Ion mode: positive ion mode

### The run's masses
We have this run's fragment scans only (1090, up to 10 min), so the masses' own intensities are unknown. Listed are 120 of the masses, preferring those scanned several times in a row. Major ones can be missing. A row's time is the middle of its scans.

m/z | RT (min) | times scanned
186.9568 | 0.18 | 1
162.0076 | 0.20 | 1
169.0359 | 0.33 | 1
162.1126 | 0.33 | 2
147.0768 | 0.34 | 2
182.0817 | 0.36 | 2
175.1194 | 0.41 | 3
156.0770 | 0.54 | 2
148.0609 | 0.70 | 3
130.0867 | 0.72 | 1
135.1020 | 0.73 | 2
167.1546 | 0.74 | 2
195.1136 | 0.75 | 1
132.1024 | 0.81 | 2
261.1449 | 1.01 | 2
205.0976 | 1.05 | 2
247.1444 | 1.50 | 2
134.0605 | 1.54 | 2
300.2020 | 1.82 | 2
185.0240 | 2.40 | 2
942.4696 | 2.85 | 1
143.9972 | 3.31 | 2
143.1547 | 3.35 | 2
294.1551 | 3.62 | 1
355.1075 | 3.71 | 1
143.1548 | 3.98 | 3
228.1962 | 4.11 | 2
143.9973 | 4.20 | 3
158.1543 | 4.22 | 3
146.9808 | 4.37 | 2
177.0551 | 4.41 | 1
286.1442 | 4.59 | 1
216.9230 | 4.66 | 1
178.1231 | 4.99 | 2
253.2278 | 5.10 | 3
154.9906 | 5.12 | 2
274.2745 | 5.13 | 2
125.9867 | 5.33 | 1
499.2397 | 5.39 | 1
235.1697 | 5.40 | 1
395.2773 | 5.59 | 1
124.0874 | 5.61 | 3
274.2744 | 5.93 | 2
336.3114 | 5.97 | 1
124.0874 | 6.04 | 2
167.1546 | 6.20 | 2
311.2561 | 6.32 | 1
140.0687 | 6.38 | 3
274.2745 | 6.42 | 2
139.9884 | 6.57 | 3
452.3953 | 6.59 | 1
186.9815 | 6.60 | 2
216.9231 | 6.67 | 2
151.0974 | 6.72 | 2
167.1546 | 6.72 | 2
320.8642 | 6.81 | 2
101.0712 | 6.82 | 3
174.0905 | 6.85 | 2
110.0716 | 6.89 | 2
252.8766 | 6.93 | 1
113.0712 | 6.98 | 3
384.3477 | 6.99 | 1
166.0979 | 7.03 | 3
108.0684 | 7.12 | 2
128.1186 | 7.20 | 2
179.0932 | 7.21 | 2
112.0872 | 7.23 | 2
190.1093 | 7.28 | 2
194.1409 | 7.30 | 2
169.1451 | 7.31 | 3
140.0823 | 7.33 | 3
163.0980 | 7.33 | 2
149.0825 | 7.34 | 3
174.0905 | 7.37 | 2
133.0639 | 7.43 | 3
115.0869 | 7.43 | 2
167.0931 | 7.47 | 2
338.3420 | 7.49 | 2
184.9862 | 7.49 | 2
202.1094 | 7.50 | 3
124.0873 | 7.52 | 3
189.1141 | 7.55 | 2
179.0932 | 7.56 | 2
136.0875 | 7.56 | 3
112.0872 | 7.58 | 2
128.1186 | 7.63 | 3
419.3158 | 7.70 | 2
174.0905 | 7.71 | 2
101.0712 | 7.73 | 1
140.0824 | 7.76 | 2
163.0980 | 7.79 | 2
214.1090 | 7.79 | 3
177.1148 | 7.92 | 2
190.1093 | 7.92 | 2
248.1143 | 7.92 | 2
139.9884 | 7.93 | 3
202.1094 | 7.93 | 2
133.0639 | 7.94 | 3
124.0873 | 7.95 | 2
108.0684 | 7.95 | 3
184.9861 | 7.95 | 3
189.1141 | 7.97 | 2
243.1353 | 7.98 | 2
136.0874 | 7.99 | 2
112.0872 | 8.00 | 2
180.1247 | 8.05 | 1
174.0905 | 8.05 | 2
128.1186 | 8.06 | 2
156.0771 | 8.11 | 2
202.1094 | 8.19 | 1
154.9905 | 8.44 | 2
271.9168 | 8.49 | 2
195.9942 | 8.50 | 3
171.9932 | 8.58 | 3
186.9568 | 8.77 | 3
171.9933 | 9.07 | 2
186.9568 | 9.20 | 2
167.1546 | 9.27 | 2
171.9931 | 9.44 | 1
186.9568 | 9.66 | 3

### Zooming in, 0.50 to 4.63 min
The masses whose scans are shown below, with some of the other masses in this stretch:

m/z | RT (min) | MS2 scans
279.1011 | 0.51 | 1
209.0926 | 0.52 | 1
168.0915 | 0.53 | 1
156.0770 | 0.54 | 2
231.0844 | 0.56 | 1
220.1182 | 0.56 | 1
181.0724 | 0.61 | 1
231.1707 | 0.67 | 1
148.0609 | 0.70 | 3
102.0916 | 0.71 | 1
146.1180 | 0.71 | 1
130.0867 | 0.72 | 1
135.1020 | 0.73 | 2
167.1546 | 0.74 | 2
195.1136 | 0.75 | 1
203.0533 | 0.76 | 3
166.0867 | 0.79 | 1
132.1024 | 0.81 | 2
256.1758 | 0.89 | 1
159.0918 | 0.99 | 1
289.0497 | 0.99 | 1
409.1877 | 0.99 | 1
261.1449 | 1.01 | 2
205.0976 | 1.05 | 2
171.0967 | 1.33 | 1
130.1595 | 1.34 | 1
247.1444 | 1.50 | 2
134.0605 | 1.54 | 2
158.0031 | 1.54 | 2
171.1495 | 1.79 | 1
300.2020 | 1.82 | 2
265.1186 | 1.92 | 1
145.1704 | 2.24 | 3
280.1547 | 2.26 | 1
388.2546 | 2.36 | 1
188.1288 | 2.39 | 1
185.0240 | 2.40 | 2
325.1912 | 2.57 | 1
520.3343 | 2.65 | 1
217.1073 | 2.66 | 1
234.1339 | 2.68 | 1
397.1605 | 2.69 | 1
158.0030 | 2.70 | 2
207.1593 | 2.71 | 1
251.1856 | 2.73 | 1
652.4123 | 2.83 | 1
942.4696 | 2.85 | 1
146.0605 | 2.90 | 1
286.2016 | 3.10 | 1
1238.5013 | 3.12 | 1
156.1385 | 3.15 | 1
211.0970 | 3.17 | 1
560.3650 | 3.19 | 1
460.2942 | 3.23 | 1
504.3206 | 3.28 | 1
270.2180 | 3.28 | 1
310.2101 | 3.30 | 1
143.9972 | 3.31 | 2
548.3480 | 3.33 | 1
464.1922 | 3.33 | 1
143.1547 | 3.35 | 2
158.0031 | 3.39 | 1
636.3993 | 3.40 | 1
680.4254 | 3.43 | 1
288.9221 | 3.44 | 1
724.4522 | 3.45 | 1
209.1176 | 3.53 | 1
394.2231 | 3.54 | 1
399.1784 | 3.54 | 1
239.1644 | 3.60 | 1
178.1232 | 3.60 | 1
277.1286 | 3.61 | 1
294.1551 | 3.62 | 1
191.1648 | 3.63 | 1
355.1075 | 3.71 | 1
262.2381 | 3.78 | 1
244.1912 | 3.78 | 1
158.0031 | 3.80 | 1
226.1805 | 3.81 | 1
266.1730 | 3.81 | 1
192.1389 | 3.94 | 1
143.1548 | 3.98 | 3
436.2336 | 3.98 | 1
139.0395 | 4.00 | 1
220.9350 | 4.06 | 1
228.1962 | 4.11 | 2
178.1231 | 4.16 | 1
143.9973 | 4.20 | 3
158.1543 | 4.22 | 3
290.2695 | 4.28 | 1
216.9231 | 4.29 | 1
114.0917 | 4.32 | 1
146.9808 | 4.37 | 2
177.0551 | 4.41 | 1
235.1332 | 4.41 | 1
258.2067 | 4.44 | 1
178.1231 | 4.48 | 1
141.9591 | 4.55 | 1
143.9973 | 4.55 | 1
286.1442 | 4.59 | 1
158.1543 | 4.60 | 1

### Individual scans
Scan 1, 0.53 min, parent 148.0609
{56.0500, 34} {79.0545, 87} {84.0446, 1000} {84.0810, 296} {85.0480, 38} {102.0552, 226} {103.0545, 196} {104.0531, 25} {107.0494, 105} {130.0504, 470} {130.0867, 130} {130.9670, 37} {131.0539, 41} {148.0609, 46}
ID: Assigned ions: 130.0504 C5H8NO3+, 102.0552 C4H8NO2+, 84.0446 C4H6NO+. Best structure, with high confidence: glutamic acid, NC(CCC(=O)O)C(=O)O (C5H9NO4, [M+H]+). Likely class: Carboxylic acids and derivatives.
Candidates for C5H9NO4 [M+H]+, with the chance of each: glutamic acid, NC(CCC(=O)O)C(=O)O 96% | none of these 4%

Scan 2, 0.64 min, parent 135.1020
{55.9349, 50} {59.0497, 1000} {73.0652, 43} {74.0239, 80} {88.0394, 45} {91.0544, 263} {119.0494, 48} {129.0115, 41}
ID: Assigned product ions: 73.0652 C4H9O+, 59.0497 C3H7O+. C6H15O3+; most likely C6H14O3 as [M+H]+. No structure assigned. Likely class: Organooxygen compounds.

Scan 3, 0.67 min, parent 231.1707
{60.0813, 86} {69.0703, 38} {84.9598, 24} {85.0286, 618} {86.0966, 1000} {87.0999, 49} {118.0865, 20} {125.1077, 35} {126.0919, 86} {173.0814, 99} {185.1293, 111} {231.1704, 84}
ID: Peaks explained: 86.0966 C5H12N+, 85.0286 C4H5O2+. C11H23N2O3+; most likely C11H22N2O3 as [M+H]+. No structure assigned. Likely class: Carboxylic acids and derivatives.
Candidates for C11H22N2O3 [M+H]+, with the chance of each: H-Ile-Val-OH, CCC(C)C(N)C(=O)NC(C(=O)O)C(C)C 11% | Leucylvaline, CC(C)CC(N)C(=O)NC(C(=O)O)C(C)C 5% | none of these 84%

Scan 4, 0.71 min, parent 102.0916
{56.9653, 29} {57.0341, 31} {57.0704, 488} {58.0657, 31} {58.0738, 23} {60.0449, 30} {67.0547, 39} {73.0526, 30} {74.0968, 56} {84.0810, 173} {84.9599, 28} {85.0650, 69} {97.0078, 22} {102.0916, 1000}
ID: Peaks explained: 85.0650 C5H9O+, 84.0810 C5H10N+, 74.0968 C4H12N+, 67.0547 C5H7+, 58.0657 C3H8N+, 57.0704 C4H9+. The ion is C5H12NO+. May be an in-source fragment.

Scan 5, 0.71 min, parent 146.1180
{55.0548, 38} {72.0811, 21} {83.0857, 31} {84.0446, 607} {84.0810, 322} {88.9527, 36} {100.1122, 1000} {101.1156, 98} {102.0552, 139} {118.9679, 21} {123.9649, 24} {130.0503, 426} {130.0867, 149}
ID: Assigned product ions: 100.1122 C6H14N+, 84.0446 C4H6NO+. The ion is C7H16NO2+. Likely class: Carboxylic acids and derivatives.

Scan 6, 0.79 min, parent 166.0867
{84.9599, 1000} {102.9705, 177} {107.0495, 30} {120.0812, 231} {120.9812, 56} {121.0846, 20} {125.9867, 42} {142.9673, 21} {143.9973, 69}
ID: The ion is C9H12NO2+. Much of the strong signal is not assigned to this ion.

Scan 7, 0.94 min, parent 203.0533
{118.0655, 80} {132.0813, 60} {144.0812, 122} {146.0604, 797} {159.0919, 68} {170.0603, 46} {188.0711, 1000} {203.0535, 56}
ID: Reads as calcium adduct ion (CaC6H15N2OS+).

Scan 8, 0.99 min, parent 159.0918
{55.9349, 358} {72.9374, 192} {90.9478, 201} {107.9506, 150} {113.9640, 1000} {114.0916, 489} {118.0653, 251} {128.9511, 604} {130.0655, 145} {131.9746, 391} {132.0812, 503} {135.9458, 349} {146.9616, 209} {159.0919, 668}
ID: Fragment formulas: 132.0812 C9H10N+, 130.0655 C9H8N+, 118.0653 C8H8N+. Tentative composition C10H11N2+. Much of the strong signal is not assigned to this ion.

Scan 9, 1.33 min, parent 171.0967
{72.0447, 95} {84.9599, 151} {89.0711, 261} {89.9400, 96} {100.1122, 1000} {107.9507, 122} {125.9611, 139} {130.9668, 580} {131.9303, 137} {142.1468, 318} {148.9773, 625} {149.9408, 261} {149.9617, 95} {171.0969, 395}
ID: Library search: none. Formula: undetermined.

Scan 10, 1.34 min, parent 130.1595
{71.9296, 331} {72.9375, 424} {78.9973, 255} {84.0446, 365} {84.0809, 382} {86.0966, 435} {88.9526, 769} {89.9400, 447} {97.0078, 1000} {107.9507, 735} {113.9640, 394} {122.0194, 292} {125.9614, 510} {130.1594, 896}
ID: Tentative composition C8H20N+. This scan alone may not settle the call. Much of the strong signal is not assigned to this ion.

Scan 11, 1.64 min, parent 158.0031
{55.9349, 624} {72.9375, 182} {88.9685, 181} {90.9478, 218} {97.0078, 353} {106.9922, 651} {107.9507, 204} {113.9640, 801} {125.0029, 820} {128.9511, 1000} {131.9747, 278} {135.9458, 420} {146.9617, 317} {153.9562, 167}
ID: Likely inorganic or metal-containing ion. This scan alone may not settle the call.

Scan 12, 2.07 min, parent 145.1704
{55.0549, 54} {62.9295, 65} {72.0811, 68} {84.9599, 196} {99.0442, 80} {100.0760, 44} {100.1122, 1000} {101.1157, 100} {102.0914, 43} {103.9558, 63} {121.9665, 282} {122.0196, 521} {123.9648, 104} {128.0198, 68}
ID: Fragment formulas: 100.1122 C6H14N+, 72.0811 C4H10N+, 55.0549 C4H7+. C8H21N2+; most likely C8H20N2 as [M+H]+. No structure assigned. Much of the strong signal is not assigned to this ion.

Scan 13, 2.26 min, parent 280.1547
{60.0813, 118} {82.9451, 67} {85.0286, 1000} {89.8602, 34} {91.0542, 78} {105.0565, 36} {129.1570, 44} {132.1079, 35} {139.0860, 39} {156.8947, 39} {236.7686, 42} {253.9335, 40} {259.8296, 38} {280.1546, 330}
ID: Tentative composition C15H22NO4+. This scan alone may not settle the call.

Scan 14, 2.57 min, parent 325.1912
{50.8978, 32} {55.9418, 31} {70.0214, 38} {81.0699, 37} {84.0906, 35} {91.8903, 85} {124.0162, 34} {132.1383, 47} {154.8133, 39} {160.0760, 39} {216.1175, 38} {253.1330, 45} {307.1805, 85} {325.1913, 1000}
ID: Assigned product ions: 307.1805 C20H23N2O+, 132.1383 C7H18NO+. Tentative composition C20H25N2O2+.

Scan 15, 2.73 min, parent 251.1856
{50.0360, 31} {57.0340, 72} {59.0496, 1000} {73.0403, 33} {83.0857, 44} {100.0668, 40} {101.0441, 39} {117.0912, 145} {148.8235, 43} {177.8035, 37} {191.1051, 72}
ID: Assigned ions: 117.0912 C6H13O2+, 59.0496 C3H7O+. [M+H]+ of C12H26O5; best candidate, uncertain: Tetrapropylene glycol, CC(O)COC(C)COC(C)COC(C)CO. Likely class: Organooxygen compounds.
Candidates for C12H26O5 [M+H]+, with the chance of each: Tetrapropylene glycol, CC(O)COC(C)COC(C)COC(C)CO 51% | CC(O)COCC(C)OC(C)COCC(C)O 7% | 1-[2-[2-(2-hydroxypropoxy)propoxy]propoxy]propan-2-ol, CC(O)COCC(C)OCC(C)OCC(C)O 6% | 3-[3-[3-(3-hydroxypropoxy)propoxy]propoxy]propan-1-ol, OCCCOCCCOCCCOCCCO 4% | none of these 32%

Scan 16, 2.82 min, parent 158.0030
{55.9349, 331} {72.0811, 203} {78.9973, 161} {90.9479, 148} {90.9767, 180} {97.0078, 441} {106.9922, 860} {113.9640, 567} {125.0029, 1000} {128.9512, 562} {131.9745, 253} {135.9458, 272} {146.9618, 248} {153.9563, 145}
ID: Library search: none. Formula: undetermined.

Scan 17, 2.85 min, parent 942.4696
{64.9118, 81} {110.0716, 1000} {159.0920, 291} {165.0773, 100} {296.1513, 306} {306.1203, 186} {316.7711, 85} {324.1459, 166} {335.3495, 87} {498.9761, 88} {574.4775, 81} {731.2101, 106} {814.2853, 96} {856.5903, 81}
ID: Tentatively CC(C)CC(NC(=O)C(CC(C)C)NC(=O)C(CO)NC(=O)C(C)NC(=O)C(CO)NC(=O)C(CCC(=O)O)NC(=O)C(Cc1c[nH]c2ccccc12)NC(=O)C(N)Cc1cnc[nH]1)C(=O)O or a related isomer (C43H63N11O13, [M+H]+). This scan alone may not settle the call.

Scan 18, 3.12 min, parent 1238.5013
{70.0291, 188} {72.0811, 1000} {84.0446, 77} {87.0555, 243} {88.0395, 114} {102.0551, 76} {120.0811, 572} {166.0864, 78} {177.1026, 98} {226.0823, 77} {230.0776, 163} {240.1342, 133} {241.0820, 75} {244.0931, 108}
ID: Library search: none. Formula: undetermined. Low-mass fragments fit 120.0811 C8H10N+, 88.0395 C3H6NO2+, 87.0555 C3H7N2O+, 72.0811 C4H10N+, 70.0291 C3H4NO+.

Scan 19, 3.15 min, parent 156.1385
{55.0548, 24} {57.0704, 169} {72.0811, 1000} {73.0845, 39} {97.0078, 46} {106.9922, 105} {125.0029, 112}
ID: Fragments: 72.0811 C4H10N+, 57.0704 C4H9+. C9H18NO+; most likely C9H17NO as [M+H]+. No structure assigned.

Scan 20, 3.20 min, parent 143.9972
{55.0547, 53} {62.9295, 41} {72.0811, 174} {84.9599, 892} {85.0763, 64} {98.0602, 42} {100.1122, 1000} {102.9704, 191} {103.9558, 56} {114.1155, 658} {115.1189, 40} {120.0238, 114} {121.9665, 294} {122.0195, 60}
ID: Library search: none. Formula: undetermined.

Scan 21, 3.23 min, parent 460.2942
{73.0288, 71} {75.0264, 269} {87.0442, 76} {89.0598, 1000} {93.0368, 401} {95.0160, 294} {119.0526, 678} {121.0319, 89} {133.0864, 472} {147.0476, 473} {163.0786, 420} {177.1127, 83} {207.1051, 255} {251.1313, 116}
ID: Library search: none. Formula: undetermined. Low-mass fragments fit 133.0864 C6H13O3+, 89.0598 C4H9O2+, 87.0442 C4H7O2+, 73.0288 C3H5O2+.

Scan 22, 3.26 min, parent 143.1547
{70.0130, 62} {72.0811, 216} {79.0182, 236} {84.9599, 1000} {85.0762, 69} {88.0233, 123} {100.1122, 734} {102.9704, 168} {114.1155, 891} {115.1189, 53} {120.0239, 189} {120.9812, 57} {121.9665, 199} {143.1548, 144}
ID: Fragment formulas: 100.1122 C6H14N+, 85.0762 C4H9N2+, 72.0811 C4H10N+. C8H19N2+; most likely C8H18N2 as [M+H]+. No structure assigned.

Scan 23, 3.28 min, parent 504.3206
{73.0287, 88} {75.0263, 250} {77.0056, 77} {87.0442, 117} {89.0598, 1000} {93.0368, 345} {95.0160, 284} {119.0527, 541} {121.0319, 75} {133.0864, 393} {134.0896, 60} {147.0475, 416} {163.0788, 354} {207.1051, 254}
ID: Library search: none. Formula: undetermined. Low-mass fragments fit 133.0864 C6H13O3+, 89.0598 C4H9O2+, 87.0442 C4H7O2+, 73.0287 C3H5O2+.

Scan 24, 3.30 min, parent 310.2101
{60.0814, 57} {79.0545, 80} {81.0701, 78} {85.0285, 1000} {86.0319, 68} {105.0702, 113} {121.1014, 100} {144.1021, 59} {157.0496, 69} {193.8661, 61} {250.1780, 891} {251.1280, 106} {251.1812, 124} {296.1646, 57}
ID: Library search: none. Formula: undetermined. Low-mass fragments fit 144.1021 C7H14NO2+, 105.0702 C8H9+, 85.0285 C4H5O2+, 81.0701 C6H9+, 79.0545 C6H7+.

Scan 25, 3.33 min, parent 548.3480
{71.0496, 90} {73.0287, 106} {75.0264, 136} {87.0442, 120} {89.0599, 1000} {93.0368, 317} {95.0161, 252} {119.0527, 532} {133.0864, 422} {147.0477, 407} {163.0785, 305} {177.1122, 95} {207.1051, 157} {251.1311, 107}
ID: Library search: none. Formula: undetermined. Low-mass fragments fit 133.0864 C6H13O3+, 89.0599 C4H9O2+, 87.0442 C4H7O2+, 73.0287 C3H5O2+, 71.0496 C4H7O+.

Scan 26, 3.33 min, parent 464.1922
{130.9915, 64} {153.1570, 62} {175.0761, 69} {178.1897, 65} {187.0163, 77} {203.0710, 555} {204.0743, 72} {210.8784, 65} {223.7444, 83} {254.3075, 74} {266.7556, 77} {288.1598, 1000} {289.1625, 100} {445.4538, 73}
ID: C23H30NO9+; most likely C23H29NO9 as [M+H]+. No structure assigned. Likely class: Organooxygen compounds. This scan alone may not settle the call.
Candidates for C23H29NO9 [M+H]+, with the chance of each: COc1cc(C=CC=CC(=O)N2CCCCC2)ccc1OC1OC(C(=O)O)C(O)C(O)C1O (in silico) 19% | COc1ccc(C=CC=CC(=O)N2CCCCC2)cc1OC1OC(C(=O)O)C(O)C(O)C1O (in silico) 3% | none of these 78%

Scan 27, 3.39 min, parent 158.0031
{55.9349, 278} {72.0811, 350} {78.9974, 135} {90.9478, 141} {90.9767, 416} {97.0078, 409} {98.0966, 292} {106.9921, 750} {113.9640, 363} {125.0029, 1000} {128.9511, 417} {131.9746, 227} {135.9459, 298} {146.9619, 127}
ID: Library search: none. Formula: undetermined.

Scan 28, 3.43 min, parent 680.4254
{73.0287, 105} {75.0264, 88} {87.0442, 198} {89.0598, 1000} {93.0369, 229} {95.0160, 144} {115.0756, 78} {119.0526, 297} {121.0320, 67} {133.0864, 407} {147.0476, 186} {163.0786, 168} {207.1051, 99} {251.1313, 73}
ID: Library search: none. Formula: undetermined. Low-mass fragments fit 133.0864 C6H13O3+, 115.0756 C6H11O2+, 89.0598 C4H9O2+, 87.0442 C4H7O2+, 73.0287 C3H5O2+.

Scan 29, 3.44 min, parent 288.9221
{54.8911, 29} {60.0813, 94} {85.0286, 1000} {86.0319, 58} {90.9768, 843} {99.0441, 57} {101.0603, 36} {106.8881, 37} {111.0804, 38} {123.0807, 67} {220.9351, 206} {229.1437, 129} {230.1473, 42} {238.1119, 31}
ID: Likely inorganic or metal-containing ion. This scan alone may not settle the call.

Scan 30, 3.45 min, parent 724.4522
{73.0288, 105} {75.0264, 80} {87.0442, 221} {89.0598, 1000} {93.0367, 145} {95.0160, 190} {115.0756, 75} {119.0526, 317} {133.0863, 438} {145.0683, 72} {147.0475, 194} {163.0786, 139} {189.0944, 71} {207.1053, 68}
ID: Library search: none. Formula: undetermined. Low-mass fragments fit 133.0863 C6H13O3+, 115.0756 C6H11O2+, 89.0598 C4H9O2+, 87.0442 C4H7O2+, 73.0288 C3H5O2+.

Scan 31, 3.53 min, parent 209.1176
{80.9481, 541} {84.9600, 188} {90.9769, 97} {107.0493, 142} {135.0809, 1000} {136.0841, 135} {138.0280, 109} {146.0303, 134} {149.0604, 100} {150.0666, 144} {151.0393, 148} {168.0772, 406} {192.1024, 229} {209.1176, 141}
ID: C12H17O3+; most likely C12H16O3 as [M+H]+. No structure assigned.

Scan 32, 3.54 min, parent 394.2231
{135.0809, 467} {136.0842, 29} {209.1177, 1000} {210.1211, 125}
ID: Formula C21H28O6, ion [M+NH4]+. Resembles Bisphenol A bis(2,3-dihydroxypropyl) ether (c1cc(C(C)(C)c2ccc(OCC(O)CO)cc2)ccc1OCC(O)CO) but not peak for peak; possibly an isomer. (Benzene and substituted derivatives)

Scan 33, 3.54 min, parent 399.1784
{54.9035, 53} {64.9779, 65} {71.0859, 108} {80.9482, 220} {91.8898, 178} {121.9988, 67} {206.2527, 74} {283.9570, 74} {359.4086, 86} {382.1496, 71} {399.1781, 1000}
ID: Appears at about the same time as scan 32, and the two masses fit one molecule, C21H28O6, as [M+NH4]+ there and [M+Na]+ here. That would make the ion C21H28NaO6+.

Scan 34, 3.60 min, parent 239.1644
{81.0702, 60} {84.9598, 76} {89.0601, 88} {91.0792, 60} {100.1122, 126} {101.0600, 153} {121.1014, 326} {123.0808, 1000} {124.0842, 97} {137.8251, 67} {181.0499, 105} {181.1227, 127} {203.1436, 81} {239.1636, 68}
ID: C14H23O3+; most likely C14H22O3 as [M+H]+. No structure assigned. This scan alone may not settle the call.

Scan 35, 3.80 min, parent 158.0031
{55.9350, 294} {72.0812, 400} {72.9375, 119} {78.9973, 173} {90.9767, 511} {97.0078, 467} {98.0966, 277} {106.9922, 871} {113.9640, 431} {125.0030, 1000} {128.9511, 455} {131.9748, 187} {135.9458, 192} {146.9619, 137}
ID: Likely inorganic or metal-containing ion. This scan alone may not settle the call.

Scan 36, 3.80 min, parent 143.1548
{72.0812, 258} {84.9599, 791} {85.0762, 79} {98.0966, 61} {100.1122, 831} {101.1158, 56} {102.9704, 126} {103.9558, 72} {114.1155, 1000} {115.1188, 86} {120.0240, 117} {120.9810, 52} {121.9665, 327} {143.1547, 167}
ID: Fragments: 100.1122 C6H14N+, 85.0762 C4H9N2+, 72.0812 C4H10N+. C8H19N2+; most likely C8H18N2 as [M+H]+. No structure assigned.

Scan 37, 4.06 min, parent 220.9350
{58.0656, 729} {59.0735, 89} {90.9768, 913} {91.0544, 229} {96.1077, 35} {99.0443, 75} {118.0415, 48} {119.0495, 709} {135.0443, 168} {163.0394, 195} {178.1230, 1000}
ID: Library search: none. Formula: undetermined.

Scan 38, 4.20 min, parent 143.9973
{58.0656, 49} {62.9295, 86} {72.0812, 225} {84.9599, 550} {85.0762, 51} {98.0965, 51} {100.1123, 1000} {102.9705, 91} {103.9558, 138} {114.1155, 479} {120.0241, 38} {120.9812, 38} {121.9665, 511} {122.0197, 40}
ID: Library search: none. Formula: undetermined.

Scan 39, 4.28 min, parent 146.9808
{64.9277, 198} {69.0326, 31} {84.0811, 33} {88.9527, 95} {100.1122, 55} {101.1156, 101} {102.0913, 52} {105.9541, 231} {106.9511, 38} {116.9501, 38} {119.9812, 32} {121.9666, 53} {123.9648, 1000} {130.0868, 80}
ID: Likely inorganic or metal-containing ion.

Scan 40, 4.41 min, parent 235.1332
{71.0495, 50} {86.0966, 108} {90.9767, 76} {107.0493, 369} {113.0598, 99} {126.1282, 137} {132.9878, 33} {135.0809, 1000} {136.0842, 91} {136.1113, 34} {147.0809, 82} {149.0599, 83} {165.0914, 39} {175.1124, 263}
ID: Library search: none. Formula: undetermined. Mass differences fit C2H4O2 to 175.1124. Low-mass fragments fit 135.0809 C9H11O+, 126.1282 C8H16N+, 113.0598 C6H9O2+, 107.0493 C7H7O+, 86.0966 C5H12N+.

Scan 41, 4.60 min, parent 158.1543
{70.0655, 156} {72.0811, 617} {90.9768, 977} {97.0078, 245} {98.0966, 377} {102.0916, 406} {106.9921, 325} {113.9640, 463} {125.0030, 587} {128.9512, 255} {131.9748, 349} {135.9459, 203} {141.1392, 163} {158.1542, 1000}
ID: C9H20NO+; most likely C9H19NO as [M+H]+. No structure assigned. Much of the strong signal is not assigned to this ion.

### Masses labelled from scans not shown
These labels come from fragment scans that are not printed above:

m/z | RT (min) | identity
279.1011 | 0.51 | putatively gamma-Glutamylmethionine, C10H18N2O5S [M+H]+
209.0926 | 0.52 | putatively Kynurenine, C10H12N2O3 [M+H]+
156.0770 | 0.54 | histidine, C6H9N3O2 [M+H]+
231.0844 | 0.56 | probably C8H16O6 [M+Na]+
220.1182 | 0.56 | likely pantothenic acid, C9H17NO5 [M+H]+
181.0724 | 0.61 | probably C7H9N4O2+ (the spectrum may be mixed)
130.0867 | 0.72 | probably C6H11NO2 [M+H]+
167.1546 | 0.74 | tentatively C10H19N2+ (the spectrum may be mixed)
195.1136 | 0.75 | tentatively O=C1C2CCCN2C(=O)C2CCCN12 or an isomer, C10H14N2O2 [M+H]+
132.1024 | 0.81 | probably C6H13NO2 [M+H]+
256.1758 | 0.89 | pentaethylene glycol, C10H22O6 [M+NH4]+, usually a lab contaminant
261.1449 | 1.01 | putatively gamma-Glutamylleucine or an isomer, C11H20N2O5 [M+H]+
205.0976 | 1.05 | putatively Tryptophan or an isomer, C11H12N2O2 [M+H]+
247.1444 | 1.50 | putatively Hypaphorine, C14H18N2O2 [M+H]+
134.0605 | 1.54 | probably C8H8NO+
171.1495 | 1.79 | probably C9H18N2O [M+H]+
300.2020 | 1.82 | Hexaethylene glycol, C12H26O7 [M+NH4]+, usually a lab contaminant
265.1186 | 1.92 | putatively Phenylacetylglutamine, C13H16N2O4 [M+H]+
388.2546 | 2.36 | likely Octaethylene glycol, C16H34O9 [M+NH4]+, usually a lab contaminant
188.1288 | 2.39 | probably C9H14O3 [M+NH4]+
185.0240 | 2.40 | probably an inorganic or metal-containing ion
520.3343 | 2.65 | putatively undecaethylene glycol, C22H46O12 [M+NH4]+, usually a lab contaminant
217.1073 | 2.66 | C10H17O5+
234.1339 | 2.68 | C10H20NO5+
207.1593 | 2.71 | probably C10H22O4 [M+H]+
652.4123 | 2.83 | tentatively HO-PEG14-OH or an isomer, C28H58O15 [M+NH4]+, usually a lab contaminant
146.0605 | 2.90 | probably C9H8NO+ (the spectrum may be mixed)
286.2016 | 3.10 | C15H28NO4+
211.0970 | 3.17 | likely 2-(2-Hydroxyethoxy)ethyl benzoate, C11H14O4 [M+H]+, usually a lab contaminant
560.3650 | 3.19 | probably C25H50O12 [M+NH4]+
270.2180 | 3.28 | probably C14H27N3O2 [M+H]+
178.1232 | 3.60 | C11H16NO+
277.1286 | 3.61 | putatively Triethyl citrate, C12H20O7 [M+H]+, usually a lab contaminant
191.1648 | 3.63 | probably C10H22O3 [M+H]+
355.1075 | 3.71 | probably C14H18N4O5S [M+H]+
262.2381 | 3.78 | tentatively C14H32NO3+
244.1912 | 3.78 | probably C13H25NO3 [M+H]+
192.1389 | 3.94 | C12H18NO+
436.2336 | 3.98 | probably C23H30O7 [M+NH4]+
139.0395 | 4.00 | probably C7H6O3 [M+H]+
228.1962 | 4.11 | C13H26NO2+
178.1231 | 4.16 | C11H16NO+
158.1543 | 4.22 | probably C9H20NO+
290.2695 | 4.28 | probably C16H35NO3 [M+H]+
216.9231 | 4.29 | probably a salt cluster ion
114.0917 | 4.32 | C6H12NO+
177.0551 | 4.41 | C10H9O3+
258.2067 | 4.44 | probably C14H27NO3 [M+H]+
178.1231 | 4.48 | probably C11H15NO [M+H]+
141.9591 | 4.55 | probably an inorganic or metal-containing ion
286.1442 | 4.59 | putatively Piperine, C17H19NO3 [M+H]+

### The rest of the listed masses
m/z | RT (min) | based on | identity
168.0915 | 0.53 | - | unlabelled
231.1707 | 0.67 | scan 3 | probably C11H22N2O3 [M+H]+
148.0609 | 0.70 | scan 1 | glutamic acid, C5H9NO4 [M+H]+
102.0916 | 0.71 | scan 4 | C5H12NO+
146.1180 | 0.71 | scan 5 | C7H16NO2+
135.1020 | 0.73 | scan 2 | probably C6H14O3 [M+H]+
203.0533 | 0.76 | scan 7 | probably a calcium adduct ion
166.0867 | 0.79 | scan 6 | probably C9H12NO2+ (the spectrum may be mixed)
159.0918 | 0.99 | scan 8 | tentatively C10H11N2+ (the spectrum may be mixed)
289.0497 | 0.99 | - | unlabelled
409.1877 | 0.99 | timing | probably [2M+H]+ of the molecule that gives 205.0976 (putatively Tryptophan or an isomer)
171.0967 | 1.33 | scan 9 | unlabelled
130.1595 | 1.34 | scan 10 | tentatively C8H20N+ (the spectrum may be mixed)
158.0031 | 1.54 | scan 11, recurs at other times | probably an inorganic or metal-containing ion (perhaps background, or a peak's tail)
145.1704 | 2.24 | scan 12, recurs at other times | probably C8H20N2 [M+H]+ (the spectrum may be mixed) (perhaps background, or a peak's tail)
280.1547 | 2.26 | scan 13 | tentatively C15H22NO4+
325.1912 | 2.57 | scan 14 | tentatively C20H25N2O2+
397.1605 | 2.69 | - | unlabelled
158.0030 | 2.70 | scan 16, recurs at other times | unlabelled (perhaps background, or a peak's tail)
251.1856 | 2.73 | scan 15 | tentatively Tetrapropylene glycol, C12H26O5 [M+H]+, usually a lab contaminant
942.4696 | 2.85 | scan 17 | tentatively CC(C)CC(NC(=O)C(CC(C)C)NC(=O)C(CO)NC(=O)C(C)NC(=O)C(CO)NC(=O)C(CCC(=O)O)NC(=O)C(Cc1c[nH]c2ccccc12)NC(=O)C(N)Cc1cnc[nH]1)C(=O)O or an isomer, C43H63N11O13 [M+H]+
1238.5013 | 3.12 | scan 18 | unlabelled
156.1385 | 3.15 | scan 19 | probably C9H17NO [M+H]+
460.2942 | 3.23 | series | probably a PEG-type polymer or detergent, in a series with steps of C2H4O
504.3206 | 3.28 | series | probably a PEG-type polymer or detergent, in a series with steps of C2H4O
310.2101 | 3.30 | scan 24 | unlabelled
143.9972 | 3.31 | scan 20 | unlabelled
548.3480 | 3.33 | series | probably a PEG-type polymer or detergent, in a series with steps of C2H4O
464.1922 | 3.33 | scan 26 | probably C23H29NO9 [M+H]+
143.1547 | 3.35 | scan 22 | probably C8H18N2 [M+H]+
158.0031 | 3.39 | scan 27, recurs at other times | unlabelled (perhaps background, or a peak's tail)
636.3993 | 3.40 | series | probably a PEG-type polymer or detergent, in a series with steps of C2H4O
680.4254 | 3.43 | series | probably a PEG-type polymer or detergent, in a series with steps of C2H4O
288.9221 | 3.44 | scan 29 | probably an inorganic or metal-containing ion
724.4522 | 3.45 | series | probably a PEG-type polymer or detergent, in a series with steps of C2H4O
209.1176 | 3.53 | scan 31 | probably C12H16O3 [M+H]+
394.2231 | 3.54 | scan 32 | tentatively Bisphenol A bis(2,3-dihydroxypropyl) ether or an isomer, C21H28O6 [M+NH4]+, usually a lab contaminant
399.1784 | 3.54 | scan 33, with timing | probably [M+Na]+ of the molecule that gives 394.2231 (tentatively Bisphenol A bis(2,3-dihydroxypropyl) ether or an isomer), usually a lab contaminant
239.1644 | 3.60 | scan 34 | probably C14H22O3 [M+H]+
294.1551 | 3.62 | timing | probably [M+NH4]+ of the molecule that gives 277.1286 (putatively Triethyl citrate), usually a lab contaminant
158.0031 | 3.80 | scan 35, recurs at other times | probably an inorganic or metal-containing ion (perhaps background, or a peak's tail)
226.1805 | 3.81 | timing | probably [M+H-H2O]+ of the molecule that gives 244.1912 (C13H25NO3)
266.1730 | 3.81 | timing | probably [M+Na]+ of the molecule that gives 244.1912 (C13H25NO3)
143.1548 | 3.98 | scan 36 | probably C8H18N2 [M+H]+
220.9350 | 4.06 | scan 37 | unlabelled
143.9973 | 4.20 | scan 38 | unlabelled
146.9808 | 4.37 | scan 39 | probably an inorganic or metal-containing ion
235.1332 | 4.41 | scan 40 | unlabelled
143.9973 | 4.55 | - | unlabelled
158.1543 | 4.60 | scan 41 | probably C9H19NO [M+H]+ (the spectrum may be mixed)

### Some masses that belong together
- At 1.05 min, 2 masses probably come from one molecule, putatively Tryptophan or an isomer (C11H12N2O2): 205.0976 [M+H]+ and 409.1877 [2M+H]+.
- At 3.54 min, 2 masses probably come from one molecule, tentatively Bisphenol A bis(2,3-dihydroxypropyl) ether or an isomer (C21H28O6), usually a lab contaminant: 394.2231 [M+NH4]+ and 399.1784 [M+Na]+.
- At 3.61 min, 2 masses probably come from one molecule, putatively Triethyl citrate (C12H20O7), usually a lab contaminant: 277.1286 [M+H]+ and 294.1551 [M+NH4]+.
- At 3.78 min, 3 masses probably come from one molecule, C13H25NO3: 244.1912 [M+H]+, 266.1730 [M+Na]+ and 226.1805 [M+H-H2O]+.